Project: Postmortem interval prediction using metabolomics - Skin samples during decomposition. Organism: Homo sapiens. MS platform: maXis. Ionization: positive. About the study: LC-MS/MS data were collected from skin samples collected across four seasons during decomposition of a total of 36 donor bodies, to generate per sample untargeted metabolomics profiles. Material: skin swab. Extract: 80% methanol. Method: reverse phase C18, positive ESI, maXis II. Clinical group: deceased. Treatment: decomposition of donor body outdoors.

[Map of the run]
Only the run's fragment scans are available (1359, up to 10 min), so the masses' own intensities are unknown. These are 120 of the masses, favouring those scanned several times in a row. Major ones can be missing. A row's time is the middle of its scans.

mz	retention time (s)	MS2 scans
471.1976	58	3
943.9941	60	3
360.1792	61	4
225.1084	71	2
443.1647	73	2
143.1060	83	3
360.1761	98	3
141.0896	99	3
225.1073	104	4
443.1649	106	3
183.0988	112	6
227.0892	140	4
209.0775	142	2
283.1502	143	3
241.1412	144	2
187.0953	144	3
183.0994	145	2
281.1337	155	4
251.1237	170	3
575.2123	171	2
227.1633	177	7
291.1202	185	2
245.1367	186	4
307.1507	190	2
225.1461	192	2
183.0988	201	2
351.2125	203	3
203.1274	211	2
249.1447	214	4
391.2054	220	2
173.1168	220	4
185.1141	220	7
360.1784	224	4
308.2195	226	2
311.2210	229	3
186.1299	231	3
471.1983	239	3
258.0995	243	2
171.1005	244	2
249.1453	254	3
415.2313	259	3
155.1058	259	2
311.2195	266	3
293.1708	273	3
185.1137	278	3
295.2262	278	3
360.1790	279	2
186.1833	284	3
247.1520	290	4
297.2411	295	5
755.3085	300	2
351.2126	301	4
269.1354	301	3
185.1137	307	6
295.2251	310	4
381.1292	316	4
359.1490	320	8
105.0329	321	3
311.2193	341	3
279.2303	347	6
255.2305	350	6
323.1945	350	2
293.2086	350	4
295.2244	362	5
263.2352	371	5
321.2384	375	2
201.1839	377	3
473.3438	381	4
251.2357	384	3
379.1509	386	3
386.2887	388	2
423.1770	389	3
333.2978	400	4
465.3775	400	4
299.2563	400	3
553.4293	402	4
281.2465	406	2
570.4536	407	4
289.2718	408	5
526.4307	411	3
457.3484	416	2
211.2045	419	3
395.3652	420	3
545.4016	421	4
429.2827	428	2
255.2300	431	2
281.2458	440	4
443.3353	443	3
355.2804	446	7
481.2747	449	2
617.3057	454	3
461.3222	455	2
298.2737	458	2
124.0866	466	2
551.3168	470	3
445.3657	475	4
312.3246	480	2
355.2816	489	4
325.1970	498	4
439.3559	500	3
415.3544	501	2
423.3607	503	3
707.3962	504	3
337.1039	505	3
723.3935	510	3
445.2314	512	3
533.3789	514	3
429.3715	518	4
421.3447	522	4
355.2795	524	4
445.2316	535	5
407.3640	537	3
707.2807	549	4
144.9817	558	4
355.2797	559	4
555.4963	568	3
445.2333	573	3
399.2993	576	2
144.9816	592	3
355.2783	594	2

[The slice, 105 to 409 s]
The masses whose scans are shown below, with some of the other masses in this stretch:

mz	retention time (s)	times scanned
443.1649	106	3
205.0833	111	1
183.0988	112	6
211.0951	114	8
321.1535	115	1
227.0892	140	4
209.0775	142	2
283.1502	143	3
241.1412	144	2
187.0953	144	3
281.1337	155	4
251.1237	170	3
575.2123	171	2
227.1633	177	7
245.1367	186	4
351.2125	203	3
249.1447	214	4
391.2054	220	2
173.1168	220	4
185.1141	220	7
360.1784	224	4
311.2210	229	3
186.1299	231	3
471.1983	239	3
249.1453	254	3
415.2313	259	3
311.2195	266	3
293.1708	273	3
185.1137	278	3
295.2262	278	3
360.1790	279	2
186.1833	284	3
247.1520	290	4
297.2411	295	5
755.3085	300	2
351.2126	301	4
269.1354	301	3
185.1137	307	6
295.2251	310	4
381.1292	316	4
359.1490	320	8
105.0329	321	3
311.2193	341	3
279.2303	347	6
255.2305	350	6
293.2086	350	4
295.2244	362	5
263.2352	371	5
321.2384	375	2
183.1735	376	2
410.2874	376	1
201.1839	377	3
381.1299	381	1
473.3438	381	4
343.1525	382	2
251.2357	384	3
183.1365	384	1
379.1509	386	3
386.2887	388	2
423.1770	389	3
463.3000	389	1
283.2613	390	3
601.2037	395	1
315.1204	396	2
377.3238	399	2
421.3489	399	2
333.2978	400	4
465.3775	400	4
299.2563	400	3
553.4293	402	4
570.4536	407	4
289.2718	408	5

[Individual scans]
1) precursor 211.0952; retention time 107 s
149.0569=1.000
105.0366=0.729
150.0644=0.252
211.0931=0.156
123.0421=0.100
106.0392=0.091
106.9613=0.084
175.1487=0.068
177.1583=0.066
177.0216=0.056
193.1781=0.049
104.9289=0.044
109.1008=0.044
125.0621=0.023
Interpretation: Composition C11H15O4+; not identified further. A better scan would help confirm this. Much of the strong signal is not assigned to this ion.

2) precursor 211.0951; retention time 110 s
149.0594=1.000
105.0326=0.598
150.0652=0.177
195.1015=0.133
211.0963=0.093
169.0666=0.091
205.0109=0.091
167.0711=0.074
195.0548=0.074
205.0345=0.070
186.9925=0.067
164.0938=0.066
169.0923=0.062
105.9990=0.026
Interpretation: Likely 2-(2-Hydroxyethoxy)ethyl benzoate, O=C(OCCOCCO)c1ccccc1 (C11H14O4, [M+H]+). Likely class: Benzene and substituted derivatives. A better scan would help confirm this.
Ranked candidates for C11H14O4 [M+H]+:
- 2-(2-Hydroxyethoxy)ethyl benzoate, O=C(OCCOCCO)c1ccccc1: 0.76
- none of these: 0.24
Peak assignments:
- m/z 211.0963 C11H15O4+ (precursor)
- m/z 167.0711 C9H11O3+ (loss of C2H4O)
- m/z 149.0594 C9H9O2+ (*CCOC(=O)c1ccccc1)
- m/z 105.0326 C7H5O+ benzoyl

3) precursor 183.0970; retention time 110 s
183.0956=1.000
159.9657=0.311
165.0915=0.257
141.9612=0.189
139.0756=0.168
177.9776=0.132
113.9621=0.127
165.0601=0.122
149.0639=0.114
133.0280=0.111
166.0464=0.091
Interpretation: Likely inorganic or metal-containing ion. A better scan would help confirm this.

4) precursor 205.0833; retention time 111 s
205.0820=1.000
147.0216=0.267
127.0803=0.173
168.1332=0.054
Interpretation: Composition C10H14NaO3+; not identified further. This ion alone may not settle the call.

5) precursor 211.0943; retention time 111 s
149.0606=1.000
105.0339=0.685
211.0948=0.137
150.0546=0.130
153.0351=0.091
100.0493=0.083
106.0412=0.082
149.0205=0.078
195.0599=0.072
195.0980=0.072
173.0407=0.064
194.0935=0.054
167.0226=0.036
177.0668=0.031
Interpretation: Likely 2-(2-Hydroxyethoxy)ethyl benzoate, O=C(OCCOCCO)c1ccccc1 (C11H14O4, [M+H]+). Likely class: Benzene and substituted derivatives. A better scan would help confirm this.
Ranked candidates for C11H14O4 [M+H]+:
- 2-(2-Hydroxyethoxy)ethyl benzoate, O=C(OCCOCCO)c1ccccc1: 0.74
- none of these: 0.26
Peak assignments:
- m/z 211.0948 C11H15O4+ (precursor)
- m/z 149.0606 C9H9O2+ (*CCOC(=O)c1ccccc1)
- m/z 105.0339 C7H5O+ benzoyl

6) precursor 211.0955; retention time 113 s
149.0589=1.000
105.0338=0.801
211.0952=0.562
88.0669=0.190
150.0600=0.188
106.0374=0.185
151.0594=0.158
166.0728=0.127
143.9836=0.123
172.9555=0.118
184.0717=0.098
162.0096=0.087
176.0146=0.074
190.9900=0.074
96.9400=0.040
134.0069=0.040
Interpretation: Tentatively 2-(2-Hydroxyethoxy)ethyl benzoate, O=C(OCCOCCO)c1ccccc1 (C11H14O4, [M+H]+). A better scan would help confirm this.
Ranked candidates for C11H14O4 [M+H]+:
- 2-(2-Hydroxyethoxy)ethyl benzoate, O=C(OCCOCCO)c1ccccc1: 0.52
- 2-(1-hydroxyethoxy)ethyl benzoate, CC(O)OCCOC(=O)c1ccccc1: 0.03
- none of these: 0.45
Peak assignments:
- m/z 211.0952 C11H15O4+ (precursor)
- m/z 149.0589 C9H9O2+ (loss of C2H6O2)
- m/z 105.0338 C7H5O+

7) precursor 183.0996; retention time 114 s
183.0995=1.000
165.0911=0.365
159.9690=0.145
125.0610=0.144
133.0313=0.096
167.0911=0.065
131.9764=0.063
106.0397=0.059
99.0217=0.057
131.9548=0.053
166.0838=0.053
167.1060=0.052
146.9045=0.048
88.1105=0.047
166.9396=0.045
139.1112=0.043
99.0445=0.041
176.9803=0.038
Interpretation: Composition C10H15O3+; not identified further. A better scan would help confirm this.
Peak assignments:
- m/z 183.0995 C10H15O3+ (precursor)
- m/z 165.0911 C10H13O2+ (loss of H2O)
- m/z 139.1112 C9H15O+ (loss of CO2)
- m/z 125.0610 C7H9O2+ (loss of C3H6O)
- m/z 99.0445 C5H7O2+ (loss of C5H8O)

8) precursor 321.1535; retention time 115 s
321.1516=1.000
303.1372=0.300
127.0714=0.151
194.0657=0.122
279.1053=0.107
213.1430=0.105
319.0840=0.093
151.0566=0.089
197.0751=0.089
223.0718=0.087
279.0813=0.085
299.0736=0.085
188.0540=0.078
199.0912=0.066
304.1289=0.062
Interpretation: Precursor loses NH3 to 304.1289, C3H6 to 279.1053.

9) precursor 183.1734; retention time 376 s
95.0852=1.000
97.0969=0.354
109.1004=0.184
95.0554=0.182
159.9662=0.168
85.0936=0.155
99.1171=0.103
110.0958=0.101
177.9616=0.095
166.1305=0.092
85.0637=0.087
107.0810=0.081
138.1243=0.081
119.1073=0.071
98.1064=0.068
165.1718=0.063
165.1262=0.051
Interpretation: Likely formula C12H22O ([M+H]+, ion C12H23O+).
Ranked candidates for C12H22O [M+H]+:
- Geosmin, CC1CCCC2(C)CCCCC12O: 0.38
- 8,8a-Dimethyl-2,3,4,4a,5,6,7,8-octahydro-1H-naphthalen-1-ol, CC1CCCC2CCCC(O)C12C: 0.05
- none of these: 0.57
Peak assignments:
- m/z 109.1004 C8H13+ (loss of C4H10O)
- m/z 99.1171 C7H15+ (loss of C5H8O)
- m/z 95.0852 C7H11+ (loss of C5H12O)
- m/z 85.0637 C5H9O+ (loss of C7H14)

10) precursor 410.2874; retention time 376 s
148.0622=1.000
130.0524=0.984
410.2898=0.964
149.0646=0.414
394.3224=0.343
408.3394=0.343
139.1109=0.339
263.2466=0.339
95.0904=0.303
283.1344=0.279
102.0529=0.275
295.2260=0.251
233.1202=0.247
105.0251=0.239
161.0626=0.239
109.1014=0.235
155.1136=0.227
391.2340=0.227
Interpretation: Tentative composition C23H40NO5+. Much of the strong signal is not assigned to this ion.

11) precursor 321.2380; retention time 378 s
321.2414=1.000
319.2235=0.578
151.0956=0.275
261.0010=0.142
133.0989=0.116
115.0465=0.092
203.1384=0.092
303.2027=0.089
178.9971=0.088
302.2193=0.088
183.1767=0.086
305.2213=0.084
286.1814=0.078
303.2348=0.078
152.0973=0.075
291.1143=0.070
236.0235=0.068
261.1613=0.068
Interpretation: Tentative composition C20H33O3+. A better scan would help confirm this.

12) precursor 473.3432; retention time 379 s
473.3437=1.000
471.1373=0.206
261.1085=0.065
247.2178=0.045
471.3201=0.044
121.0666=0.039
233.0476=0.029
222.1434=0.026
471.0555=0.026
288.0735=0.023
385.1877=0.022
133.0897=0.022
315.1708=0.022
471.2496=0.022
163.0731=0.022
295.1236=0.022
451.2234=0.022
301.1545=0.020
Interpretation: Tentative composition C26H49O7+. A better scan would help confirm this.

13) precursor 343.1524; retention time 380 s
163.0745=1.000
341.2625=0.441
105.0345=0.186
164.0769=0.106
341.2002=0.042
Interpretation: Likely Di(propylene glycol) dibenzoate, CC(COCC(C)OC(=O)c1ccccc1)OC(=O)c1ccccc1 or a close isomer (C20H22O5, [M+H]+). A better scan would help confirm this.
Ranked candidates for C20H22O5 [M+H]+:
- Di(propylene glycol) dibenzoate, CC(COCC(C)OC(=O)c1ccccc1)OC(=O)c1ccccc1: 0.38
- 2-(2-benzoyloxypropoxy)propyl benzoate, CC(COC(=O)c1ccccc1)OCC(C)OC(=O)c1ccccc1: 0.09
- 3-(3-benzoyloxypropoxy)propyl benzoate, O=C(OCCCOCCCOC(=O)c1ccccc1)c1ccccc1: 0.05
- none of these: 0.48
Peak assignments:
- m/z 163.0745 C10H11O2+
- m/z 105.0345 C7H5O+

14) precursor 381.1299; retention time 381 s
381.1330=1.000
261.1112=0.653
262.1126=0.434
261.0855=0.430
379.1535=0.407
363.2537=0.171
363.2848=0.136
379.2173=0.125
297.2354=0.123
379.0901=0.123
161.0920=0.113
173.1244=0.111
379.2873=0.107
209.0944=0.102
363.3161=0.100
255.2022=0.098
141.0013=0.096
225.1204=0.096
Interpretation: Tentative composition C20H22NaO6+. A better scan would help confirm this. Much of the strong signal is not assigned to this ion.

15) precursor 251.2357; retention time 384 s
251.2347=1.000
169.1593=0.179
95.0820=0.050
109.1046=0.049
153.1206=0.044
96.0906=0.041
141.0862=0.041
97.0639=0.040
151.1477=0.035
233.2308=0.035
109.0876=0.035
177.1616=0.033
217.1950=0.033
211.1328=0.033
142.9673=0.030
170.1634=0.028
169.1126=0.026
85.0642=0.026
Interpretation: Tentative composition C17H31O+.

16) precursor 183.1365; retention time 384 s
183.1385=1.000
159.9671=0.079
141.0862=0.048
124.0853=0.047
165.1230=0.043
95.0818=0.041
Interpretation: Composition C11H19O2+; not identified further. A better scan would help confirm this.

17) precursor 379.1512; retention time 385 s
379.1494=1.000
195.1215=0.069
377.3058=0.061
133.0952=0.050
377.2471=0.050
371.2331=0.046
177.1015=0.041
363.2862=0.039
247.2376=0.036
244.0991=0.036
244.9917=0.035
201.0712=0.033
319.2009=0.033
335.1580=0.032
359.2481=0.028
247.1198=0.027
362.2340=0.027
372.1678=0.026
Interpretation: Composition C21H24NaO5+; not identified further. This ion alone may not settle the call.

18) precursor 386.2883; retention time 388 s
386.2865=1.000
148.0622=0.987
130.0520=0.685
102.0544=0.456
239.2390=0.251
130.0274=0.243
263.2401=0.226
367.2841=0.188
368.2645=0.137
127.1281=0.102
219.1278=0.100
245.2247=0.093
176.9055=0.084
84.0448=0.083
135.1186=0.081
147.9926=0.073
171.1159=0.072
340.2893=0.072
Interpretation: Tentatively N-Palmitoyl glutamic acid, CCCCCCCCCCCCCCCC(=O)NC(CCC(=O)O)C(=O)O or a related isomer (C21H39NO5, [M+H]+). Likely class: Carboxylic acids and derivatives.
Ranked candidates for C21H39NO5 [M+H]+:
- N-Palmitoyl glutamic acid, CCCCCCCCCCCCCCCC(=O)NC(CCC(=O)O)C(=O)O: 0.43
- none of these: 0.57
Peak assignments:
- m/z 386.2865 C21H40NO5+ (precursor)
- m/z 245.2247 C18H29+
- m/z 239.2390 C16H31O+
- m/z 171.1159 C13H15+
- m/z 148.0622 C5H10NO4+
- m/z 135.1186 C10H15+
- m/z 102.0544 C4H8NO2+
- m/z 84.0448 C4H6NO+

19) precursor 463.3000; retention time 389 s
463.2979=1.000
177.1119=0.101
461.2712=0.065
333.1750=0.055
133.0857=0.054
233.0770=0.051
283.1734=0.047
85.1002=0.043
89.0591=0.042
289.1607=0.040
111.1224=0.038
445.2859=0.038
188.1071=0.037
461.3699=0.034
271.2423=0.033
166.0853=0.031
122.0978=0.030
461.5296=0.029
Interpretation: Low-mass fragments fit 122.0978 C8H12N+, 89.0591 C4H9O2+, 85.1002 C6H13+. Commonly read as 89.0591 (polyethylene glycol unit), though other structures fit.

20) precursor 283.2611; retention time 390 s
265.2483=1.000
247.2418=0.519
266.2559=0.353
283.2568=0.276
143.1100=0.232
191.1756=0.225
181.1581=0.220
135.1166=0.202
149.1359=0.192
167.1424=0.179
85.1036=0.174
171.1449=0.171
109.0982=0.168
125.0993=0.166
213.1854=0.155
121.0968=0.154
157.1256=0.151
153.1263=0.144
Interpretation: Composition C18H35O2+; not identified further. A better scan would help confirm this.

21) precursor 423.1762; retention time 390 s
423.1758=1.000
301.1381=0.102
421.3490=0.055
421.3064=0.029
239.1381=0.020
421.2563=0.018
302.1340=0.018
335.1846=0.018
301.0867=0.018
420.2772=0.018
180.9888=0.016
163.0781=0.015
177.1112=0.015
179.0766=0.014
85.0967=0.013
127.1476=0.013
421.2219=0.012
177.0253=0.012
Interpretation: Composition C23H28NaO6+; not identified further. A better scan would help confirm this.

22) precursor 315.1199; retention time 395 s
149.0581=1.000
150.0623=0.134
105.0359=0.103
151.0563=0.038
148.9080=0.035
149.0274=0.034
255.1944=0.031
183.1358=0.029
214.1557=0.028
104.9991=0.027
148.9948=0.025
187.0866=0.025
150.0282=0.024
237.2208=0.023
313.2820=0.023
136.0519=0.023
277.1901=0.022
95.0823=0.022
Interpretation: Likely Diethylene glycol dibenzoate, O=C(OCCOCCOC(=O)c1ccccc1)c1ccccc1 (C18H18O5, [M+H]+). A better scan would help confirm this.
Ranked candidates for C18H18O5 [M+H]+:
- Diethylene glycol dibenzoate, O=C(OCCOCCOC(=O)c1ccccc1)c1ccccc1: 0.86
- none of these: 0.14
Peak assignments:
- m/z 149.0581 C9H9O2+ (*CCOC(=O)c1ccccc1)

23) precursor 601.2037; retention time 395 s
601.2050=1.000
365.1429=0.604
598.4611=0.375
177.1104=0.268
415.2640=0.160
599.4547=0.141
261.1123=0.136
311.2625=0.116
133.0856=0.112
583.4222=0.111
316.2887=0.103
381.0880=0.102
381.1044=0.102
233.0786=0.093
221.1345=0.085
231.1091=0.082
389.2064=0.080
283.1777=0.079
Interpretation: Tentative composition C32H34NaO10+. This ion alone may not settle the call.

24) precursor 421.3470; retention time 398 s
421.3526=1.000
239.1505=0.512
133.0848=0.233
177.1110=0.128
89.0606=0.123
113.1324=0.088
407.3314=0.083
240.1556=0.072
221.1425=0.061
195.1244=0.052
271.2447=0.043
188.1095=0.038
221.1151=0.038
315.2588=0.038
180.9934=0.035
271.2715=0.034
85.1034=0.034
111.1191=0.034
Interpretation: Likely formula C23H48O6 ([M+H]+, ion C23H49O6+). A better scan would help confirm this.
Peak assignments:
- m/z 421.3526 C23H49O6+ (precursor)
- m/z 239.1505 C10H23O6+
- m/z 195.1244 C8H19O5+
- m/z 113.1324 C8H17+

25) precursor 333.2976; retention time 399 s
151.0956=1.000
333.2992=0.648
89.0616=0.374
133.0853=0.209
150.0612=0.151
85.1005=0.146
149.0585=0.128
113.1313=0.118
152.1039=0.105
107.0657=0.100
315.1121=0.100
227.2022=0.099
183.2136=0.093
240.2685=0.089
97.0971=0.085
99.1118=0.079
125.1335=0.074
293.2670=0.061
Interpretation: Tentative composition C19H41O4+. Likely class: Organooxygen compounds.
Ranked candidates for C19H40O4 [M+H]+:
- 2-[2-(2-tridecoxyethoxy)ethoxy]ethanol, CCCCCCCCCCCCCOCCOCCOCCO: 0.44
- none of these: 0.56
Peak assignments:
- m/z 333.2992 C19H41O4+ (precursor)
- m/z 151.0956 C6H15O4+
- m/z 125.1335 C9H17+
- m/z 113.1313 C8H17+
- m/z 85.1005 C6H13+

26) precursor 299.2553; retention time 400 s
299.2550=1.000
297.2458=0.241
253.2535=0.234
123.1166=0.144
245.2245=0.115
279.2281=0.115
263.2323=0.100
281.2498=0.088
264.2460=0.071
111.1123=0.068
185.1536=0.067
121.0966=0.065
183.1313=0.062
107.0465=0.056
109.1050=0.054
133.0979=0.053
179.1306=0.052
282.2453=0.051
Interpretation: Tentative composition C18H35O3+.

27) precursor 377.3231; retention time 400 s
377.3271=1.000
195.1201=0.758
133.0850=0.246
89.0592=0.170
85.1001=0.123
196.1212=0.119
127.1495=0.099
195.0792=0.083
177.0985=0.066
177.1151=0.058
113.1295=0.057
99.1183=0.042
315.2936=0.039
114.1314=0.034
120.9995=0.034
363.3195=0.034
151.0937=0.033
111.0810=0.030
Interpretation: Tentative composition C21H45O5+. A better scan would help confirm this.

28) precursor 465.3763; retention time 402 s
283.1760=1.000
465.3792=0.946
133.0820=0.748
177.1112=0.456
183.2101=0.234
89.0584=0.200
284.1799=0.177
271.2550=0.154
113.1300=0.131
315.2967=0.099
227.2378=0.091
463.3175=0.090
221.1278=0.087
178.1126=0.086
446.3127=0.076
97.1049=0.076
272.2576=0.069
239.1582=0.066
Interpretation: Tentative composition C25H53O7+. A better scan would help confirm this.
Peak assignments:
- m/z 465.3792 C25H53O7+ (precursor)
- m/z 283.1760 C12H27O7+
- m/z 227.2378 C15H31O+
- m/z 183.2101 C13H27+

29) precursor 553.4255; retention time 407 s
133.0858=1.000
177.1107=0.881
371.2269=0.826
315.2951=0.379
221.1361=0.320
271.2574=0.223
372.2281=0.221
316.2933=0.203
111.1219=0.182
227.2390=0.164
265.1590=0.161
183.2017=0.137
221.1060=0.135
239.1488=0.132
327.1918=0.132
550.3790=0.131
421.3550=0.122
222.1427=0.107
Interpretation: Tentative composition C29H61O9+. A better scan would help confirm this.
Ranked candidates for C29H60O9 [M+H]+:
- CCCCCCCCCCCCCOCCOCCOCCOCCOCCOCCOCCOCCO: 0.09
- CC(C)CCCCCCCCCCOCCOCCOCCOCCOCCOCCOCCOCCO: 0.07
- none of these: 0.84
Peak assignments:
- m/z 421.3550 C23H49O6+
- m/z 371.2269 C16H35O9+
- m/z 239.1488 C10H23O6+
- m/z 227.2390 C15H31O+
- m/z 221.1361 C10H21O5+
- m/z 177.1107 C8H17O4+
- m/z 133.0858 C6H13O3+

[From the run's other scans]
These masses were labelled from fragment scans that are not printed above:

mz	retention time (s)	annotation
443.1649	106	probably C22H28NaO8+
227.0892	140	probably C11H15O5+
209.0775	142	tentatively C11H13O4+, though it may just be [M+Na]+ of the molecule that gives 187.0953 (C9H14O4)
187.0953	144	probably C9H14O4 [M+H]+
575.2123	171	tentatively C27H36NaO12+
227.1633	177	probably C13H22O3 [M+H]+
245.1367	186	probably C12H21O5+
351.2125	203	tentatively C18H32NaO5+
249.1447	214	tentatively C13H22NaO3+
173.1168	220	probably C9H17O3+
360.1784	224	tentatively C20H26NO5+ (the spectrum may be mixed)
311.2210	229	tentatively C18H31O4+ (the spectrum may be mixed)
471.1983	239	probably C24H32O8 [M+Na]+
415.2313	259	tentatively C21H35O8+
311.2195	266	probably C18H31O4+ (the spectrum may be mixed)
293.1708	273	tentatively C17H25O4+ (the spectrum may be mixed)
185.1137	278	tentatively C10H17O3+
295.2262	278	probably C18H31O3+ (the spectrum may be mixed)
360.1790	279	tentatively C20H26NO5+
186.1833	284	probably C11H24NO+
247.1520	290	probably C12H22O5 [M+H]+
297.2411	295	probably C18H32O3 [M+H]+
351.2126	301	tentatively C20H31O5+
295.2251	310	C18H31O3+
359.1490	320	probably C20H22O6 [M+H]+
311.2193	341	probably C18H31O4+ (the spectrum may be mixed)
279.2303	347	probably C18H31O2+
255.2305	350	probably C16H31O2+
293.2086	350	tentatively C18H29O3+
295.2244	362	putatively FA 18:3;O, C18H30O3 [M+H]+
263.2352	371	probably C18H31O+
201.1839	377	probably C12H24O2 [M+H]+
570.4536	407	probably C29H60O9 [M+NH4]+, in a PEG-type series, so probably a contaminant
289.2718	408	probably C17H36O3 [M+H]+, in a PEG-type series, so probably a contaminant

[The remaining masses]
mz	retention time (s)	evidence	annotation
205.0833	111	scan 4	probably C10H14NaO3+
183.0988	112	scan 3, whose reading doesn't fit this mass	unlabelled
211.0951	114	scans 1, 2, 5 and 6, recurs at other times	likely 2-(2-Hydroxyethoxy)ethyl benzoate, C11H14O4 [M+H]+, usually a lab contaminant (perhaps background, or a peak's tail)
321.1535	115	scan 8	unlabelled
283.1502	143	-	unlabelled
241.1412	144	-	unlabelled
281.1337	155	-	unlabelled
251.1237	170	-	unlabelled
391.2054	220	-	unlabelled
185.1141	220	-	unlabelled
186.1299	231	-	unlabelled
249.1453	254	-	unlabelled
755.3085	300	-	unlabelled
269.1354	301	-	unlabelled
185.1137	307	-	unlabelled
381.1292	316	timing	probably [M+Na]+ of the molecule that gives 359.1490 (C20H22O6)
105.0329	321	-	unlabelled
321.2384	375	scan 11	tentatively C20H33O3+
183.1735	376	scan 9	probably C12H22O [M+H]+
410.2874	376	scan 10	tentatively C23H40NO5+ (the spectrum may be mixed)
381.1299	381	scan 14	tentatively C20H22NaO6+ (the spectrum may be mixed)
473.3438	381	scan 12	tentatively C26H49O7+
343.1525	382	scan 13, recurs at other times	likely Di(propylene glycol) dibenzoate or an isomer, C20H22O5 [M+H]+, usually a lab contaminant (perhaps background, or a peak's tail)
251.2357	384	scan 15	tentatively C17H31O+
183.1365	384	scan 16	probably C11H19O2+
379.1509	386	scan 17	probably C21H24NaO5+
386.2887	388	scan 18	tentatively N-Palmitoyl glutamic acid or an isomer, C21H39NO5 [M+H]+
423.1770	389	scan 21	probably C23H28NaO6+
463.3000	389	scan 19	unlabelled
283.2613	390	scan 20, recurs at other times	probably C18H35O2+ (perhaps background, or a peak's tail)
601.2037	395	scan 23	tentatively C32H34NaO10+
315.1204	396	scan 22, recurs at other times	likely Diethylene glycol dibenzoate, C18H18O5 [M+H]+, usually a lab contaminant (perhaps background, or a peak's tail)
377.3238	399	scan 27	tentatively C21H45O5+, in a PEG-type series, so probably a contaminant
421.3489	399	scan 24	probably C23H48O6 [M+H]+, in a PEG-type series, so probably a contaminant
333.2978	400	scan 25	tentatively C19H41O4+, in a PEG-type series, so probably a contaminant
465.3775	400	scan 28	tentatively C25H53O7+, in a PEG-type series, so probably a contaminant
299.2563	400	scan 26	tentatively C18H35O3+
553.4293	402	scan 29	tentatively C29H61O9+, in a PEG-type series, so probably a contaminant

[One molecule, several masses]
- At 320 s, 2 masses probably come from one molecule, C20H22O6: 359.1490 [M+H]+ and 381.1292 [M+Na]+.